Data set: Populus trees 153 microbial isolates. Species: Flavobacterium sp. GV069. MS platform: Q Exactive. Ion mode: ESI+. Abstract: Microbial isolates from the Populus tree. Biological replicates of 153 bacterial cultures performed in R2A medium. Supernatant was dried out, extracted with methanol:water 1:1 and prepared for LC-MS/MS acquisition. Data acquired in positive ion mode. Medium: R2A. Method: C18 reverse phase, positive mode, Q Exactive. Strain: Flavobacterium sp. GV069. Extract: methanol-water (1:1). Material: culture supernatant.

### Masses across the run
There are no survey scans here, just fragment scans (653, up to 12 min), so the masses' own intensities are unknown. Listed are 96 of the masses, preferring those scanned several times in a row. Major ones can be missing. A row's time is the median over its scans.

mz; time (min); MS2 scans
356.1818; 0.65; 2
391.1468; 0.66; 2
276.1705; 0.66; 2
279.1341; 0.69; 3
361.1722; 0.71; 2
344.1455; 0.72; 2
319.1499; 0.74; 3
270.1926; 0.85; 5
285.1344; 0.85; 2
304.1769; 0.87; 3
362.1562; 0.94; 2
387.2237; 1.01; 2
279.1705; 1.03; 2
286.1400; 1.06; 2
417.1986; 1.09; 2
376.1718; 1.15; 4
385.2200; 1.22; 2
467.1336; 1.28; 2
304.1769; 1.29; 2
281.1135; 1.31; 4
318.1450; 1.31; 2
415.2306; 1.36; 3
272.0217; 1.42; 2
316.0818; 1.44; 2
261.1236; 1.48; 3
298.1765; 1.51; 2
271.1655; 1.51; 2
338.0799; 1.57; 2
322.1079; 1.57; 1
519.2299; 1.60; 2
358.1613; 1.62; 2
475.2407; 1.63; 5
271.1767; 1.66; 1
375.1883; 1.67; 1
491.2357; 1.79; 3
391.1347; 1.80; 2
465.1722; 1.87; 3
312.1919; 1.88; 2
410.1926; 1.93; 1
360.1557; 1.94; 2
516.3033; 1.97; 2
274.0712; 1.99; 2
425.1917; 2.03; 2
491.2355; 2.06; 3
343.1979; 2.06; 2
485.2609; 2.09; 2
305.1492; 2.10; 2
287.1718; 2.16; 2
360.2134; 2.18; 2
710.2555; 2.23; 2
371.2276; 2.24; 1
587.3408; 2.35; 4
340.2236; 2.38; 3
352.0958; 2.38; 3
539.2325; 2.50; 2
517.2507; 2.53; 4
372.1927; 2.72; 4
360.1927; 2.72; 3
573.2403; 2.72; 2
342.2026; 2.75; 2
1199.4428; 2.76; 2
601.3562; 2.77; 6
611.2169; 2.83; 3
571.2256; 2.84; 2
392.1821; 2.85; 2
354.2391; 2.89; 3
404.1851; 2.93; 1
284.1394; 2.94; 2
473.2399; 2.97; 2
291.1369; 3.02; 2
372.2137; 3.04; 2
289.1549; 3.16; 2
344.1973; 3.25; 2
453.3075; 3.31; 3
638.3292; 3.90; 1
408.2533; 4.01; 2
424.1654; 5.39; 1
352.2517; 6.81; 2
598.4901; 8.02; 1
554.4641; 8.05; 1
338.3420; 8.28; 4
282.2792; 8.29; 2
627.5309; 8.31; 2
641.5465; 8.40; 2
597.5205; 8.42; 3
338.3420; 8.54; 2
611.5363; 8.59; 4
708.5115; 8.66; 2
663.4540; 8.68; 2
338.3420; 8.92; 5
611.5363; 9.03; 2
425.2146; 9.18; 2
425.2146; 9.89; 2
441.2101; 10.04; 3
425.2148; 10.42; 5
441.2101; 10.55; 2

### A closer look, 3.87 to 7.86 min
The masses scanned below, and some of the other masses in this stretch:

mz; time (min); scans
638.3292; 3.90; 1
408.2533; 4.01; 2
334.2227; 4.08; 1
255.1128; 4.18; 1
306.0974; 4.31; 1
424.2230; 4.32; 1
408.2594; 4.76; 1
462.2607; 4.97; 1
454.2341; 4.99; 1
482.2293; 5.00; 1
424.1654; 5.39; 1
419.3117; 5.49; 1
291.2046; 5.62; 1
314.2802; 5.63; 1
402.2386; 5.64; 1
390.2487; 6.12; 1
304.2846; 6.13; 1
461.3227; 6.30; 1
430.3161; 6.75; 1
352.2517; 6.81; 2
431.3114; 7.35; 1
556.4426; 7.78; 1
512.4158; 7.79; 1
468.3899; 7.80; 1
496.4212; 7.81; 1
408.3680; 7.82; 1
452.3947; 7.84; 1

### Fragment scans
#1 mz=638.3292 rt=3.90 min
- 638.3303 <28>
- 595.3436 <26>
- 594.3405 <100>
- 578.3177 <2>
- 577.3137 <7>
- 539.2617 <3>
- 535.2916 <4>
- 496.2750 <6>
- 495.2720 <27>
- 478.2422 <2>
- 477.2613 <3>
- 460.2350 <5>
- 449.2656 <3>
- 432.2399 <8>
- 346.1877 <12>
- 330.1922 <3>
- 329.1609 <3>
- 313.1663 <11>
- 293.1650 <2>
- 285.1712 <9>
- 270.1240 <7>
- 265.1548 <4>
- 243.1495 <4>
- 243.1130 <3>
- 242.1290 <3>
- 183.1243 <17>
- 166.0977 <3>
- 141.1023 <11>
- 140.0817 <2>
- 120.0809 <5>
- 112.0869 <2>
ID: Tentative composition C32H44N7O7+. (p = 0.69).
Peak formulas, by exact mass: 120.0809 C8H10N+; 141.1023 C7H13N2O+; 183.1243 C8H15N4O+; 265.1548 C14H21N2O3+; 270.1240 C15H16N3O2+; 285.1712 C16H21N4O+; 313.1663 C17H21N4O2+; 346.1877 C17H24N5O3+; 432.2399 C25H30N5O2+; 460.2350 C26H30N5O3+; 495.2720 C26H35N6O4+; 577.3137 C31H41N6O5+ (CH3NO2 lost); 594.3405 C31H44N7O5+ (CO2 lost); 638.3303 C32H44N7O7+ (precursor)

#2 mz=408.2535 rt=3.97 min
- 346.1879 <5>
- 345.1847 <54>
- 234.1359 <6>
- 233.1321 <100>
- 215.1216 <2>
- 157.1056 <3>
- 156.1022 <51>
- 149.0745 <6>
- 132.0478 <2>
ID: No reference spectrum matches. Formula candidates: C26H34NO3+, score 0.86. If right, neutral C26H33NO3, [M+H]+. Under C26H34NO3+: fragments: 345.1847 C24H25O2+, 233.1321 C18H17+, 156.1022 C8H14NO2+.

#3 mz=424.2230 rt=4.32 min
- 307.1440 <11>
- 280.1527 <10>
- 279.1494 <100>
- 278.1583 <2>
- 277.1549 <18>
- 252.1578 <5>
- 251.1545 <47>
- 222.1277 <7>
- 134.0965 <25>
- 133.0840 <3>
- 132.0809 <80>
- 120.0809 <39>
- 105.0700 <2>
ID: Likely formula C24H29N3O4 ([M+H]+, ion C24H30N3O4+). (p = 0.85). Class: Carboxylic acids and derivatives.
Peak formulas, by exact mass: 120.0809 C8H10N+; 132.0809 C9H10N+; 134.0965 C9H12N+; 222.1277 C16H16N+; 251.1545 C17H19N2+; 277.1549 C15H21N2O3+; 279.1494 C18H19N2O+; 307.1440 C19H19N2O2+

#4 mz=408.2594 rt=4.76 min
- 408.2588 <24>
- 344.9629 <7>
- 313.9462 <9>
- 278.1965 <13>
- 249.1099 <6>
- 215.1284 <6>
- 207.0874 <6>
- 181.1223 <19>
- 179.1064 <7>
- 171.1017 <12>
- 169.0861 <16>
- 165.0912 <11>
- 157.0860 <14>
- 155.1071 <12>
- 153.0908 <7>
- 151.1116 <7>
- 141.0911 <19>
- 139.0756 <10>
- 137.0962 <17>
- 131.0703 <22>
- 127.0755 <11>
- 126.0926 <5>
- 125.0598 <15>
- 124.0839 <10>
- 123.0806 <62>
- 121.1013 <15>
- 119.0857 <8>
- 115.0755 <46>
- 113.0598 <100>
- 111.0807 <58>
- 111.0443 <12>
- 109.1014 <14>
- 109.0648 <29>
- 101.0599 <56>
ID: Likely formula C19H34O8 ([M+NH4]+, ion C19H38NO8+). (p = 0.76).
Peak formulas, by exact mass: 101.0599 C5H9O2+; 109.0648 C7H9O+; 109.1014 C8H13+; 111.0443 C6H7O2+; 111.0807 C7H11O+; 113.0598 C6H9O2+; 115.0755 C6H11O2+; 119.0857 C9H11+; 121.1013 C9H13+; 123.0806 C8H11O+; 125.0598 C7H9O2+; 127.0755 C7H11O2+; 131.0703 C6H11O3+; 137.0962 C9H13O+; 139.0756 C8H11O2+; 141.0911 C8H13O2+; 151.1116 C10H15O+; 153.0908 C9H13O2+; 155.1071 C9H15O2+; 157.0860 C8H13O3+; 165.0912 C10H13O2+; 169.0861 C9H13O3+; 171.1017 C9H15O3+; 179.1064 C11H15O2+; 181.1223 C11H17O2+; 207.0874 C8H15O6+; 215.1284 C11H19O4+; 278.1965 C13H28NO5+; 408.2588 C19H38NO8+ (precursor)

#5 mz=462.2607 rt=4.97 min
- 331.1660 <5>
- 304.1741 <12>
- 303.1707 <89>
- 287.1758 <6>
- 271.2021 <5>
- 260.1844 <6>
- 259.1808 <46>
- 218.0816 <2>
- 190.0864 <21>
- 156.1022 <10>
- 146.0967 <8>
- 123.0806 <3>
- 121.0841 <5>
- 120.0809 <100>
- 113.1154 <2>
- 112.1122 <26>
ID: Likely formula C24H35N3O6 ([M+H]+, ion C24H36N3O6+). (p = 0.87). Class: Carboxylic acids and derivatives.
Peak formulas, by exact mass: 112.1122 C7H14N+; 120.0809 C8H10N+; 146.0967 C10H12N+; 156.1022 C8H14NO2+; 190.0864 C11H12NO2+; 259.1808 C16H23N2O+; 271.2021 C14H27N2O3+; 287.1758 C17H23N2O2+; 303.1707 C17H23N2O3+; 331.1660 C18H23N2O4+

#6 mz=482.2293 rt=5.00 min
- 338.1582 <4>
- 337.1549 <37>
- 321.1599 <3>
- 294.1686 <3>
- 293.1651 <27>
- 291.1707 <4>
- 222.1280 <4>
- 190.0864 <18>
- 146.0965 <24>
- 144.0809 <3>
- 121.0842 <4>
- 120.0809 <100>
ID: Likely formula C26H31N3O6 ([M+H]+, ion C26H32N3O6+). (p = 0.87).
Peak formulas, by exact mass: 120.0809 C8H10N+; 146.0965 C10H12N+; 190.0864 C11H12NO2+; 293.1651 C19H21N2O+; 337.1549 C20H21N2O3+

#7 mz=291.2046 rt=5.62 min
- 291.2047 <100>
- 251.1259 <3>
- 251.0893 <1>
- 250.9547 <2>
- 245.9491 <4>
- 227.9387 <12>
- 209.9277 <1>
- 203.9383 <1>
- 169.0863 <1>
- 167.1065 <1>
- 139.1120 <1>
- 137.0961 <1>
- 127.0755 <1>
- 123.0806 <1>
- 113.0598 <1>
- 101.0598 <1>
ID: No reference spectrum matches. No formula scored well. Small ions: 139.1120 C9H15O+, 127.0755 C7H11O2+, 123.0806 C8H11O+, 113.0598 C6H9O2+, 101.0598 C5H9O2+.

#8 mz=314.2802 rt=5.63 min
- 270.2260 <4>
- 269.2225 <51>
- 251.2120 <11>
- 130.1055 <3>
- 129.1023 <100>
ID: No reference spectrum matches. Formula candidates: C17H36N3O2+, score 0.64. If right, neutral C17H35N3O2, [M+H]+. Under C17H36N3O2+: assigned ions: 269.2225 C15H29N2O2+, 251.2120 C15H27N2O+, 129.1023 C6H13N2O+. Losses from the precursor: C2H7N to 269.2225.

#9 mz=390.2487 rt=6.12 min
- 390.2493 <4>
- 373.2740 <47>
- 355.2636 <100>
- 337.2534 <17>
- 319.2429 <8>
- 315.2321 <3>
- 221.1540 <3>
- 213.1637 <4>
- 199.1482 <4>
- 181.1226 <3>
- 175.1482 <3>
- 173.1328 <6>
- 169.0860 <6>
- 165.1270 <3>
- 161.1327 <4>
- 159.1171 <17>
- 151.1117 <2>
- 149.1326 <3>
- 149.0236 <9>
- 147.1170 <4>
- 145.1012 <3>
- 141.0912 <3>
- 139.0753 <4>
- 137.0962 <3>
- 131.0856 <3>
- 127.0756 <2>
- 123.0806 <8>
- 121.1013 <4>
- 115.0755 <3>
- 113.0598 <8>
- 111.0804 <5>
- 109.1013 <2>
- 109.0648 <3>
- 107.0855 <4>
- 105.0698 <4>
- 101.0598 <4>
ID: Tentative composition C19H36NO7+. This scan alone may not settle the call. Much of the strong signal is not assigned to this ion.

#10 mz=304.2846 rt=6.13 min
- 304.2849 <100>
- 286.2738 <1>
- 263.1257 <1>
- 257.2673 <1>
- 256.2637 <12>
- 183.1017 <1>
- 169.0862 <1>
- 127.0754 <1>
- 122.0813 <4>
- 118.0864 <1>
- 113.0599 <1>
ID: Tentatively N,N-bis(2-hydroxyethyl)tridecan-1-amine oxide, CCCCCCCCCCCCC[N+]([O-])(CCO)CCO or a related isomer (C17H37NO3, [M+H]+). (p = 0.68). Class: Organonitrogen compounds.
Peak formulas, by exact mass: 113.0599 C6H9O2+; 118.0864 C5H12NO2+; 122.0813 C4H12NO3+; 127.0754 C7H11O2+; 256.2637 C16H34NO+ (CH4O2 lost); 286.2738 C17H36NO2+ (H2O lost); 304.2849 C17H38NO3+ (precursor)

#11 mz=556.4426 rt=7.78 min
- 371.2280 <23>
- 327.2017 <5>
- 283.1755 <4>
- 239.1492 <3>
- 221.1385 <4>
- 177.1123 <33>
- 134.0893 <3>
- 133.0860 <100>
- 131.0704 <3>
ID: Tentatively Octaethylene glycol monododecyl ether, CCCCCCCCCCCCOCCOCCOCCOCCOCCOCCOCCOCCO or a related isomer (C28H58O9, [M+NH4]+). (p = 0.68). Class: Organooxygen compounds.
Peak formulas, by exact mass: 133.0860 C6H13O3+; 177.1123 C8H17O4+; 221.1385 C10H21O5+; 283.1755 C12H27O7+; 327.2017 C14H31O8+; 371.2280 C16H35O9+

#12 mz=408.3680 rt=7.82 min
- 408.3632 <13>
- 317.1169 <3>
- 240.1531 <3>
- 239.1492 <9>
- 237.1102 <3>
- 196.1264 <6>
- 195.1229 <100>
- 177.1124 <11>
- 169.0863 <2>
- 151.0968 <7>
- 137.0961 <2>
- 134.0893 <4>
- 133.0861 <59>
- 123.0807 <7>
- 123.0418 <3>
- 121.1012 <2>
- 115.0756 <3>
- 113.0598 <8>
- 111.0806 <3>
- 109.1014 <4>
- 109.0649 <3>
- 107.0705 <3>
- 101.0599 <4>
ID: Tentatively 2-[2-[2-(2-tetradecoxyethoxy)ethoxy]ethoxy]ethanol, CCCCCCCCCCCCCCOCCOCCOCCOCCO or a related isomer (C22H46O5, [M+NH4]+). (p = 0.69). Class: Organooxygen compounds.
Peak formulas, by exact mass: 101.0599 C5H9O2+; 109.1014 C8H13+; 113.0598 C6H9O2+; 123.0807 C8H11O+; 151.0968 C6H15O4+; 195.1229 C8H19O5+

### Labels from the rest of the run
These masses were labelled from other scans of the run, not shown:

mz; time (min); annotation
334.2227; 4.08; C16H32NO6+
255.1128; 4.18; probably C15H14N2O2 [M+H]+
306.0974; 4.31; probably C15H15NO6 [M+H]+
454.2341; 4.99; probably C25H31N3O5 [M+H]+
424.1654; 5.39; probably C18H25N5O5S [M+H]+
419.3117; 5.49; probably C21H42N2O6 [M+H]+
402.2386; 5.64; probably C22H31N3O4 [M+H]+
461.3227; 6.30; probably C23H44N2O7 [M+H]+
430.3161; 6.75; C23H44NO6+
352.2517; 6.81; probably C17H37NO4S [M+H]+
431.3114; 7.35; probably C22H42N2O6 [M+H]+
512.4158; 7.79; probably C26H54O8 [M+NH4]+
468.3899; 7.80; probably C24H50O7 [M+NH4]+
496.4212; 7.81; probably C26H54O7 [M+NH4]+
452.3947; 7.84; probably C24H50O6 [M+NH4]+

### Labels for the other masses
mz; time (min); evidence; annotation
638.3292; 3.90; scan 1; tentatively C32H44N7O7+
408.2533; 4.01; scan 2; unknown
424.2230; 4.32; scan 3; probably C24H29N3O4 [M+H]+
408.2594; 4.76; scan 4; probably C19H34O8 [M+NH4]+
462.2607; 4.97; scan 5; probably C24H35N3O6 [M+H]+
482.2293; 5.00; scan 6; probably C26H31N3O6 [M+H]+
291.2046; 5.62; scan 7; unknown
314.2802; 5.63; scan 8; unknown
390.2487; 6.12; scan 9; tentatively C19H36NO7+ (the spectrum may be mixed)
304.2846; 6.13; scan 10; tentatively N,N-bis(2-hydroxyethyl)tridecan-1-amine oxide or an isomer, C17H37NO3 [M+H]+, usually a lab contaminant
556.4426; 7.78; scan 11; tentatively Octaethylene glycol monododecyl ether or an isomer, C28H58O9 [M+NH4]+, usually a lab contaminant
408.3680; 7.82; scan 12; tentatively 2-[2-[2-(2-tetradecoxyethoxy)ethoxy]ethoxy]ethanol or an isomer, C22H46O5 [M+NH4]+, usually a lab contaminant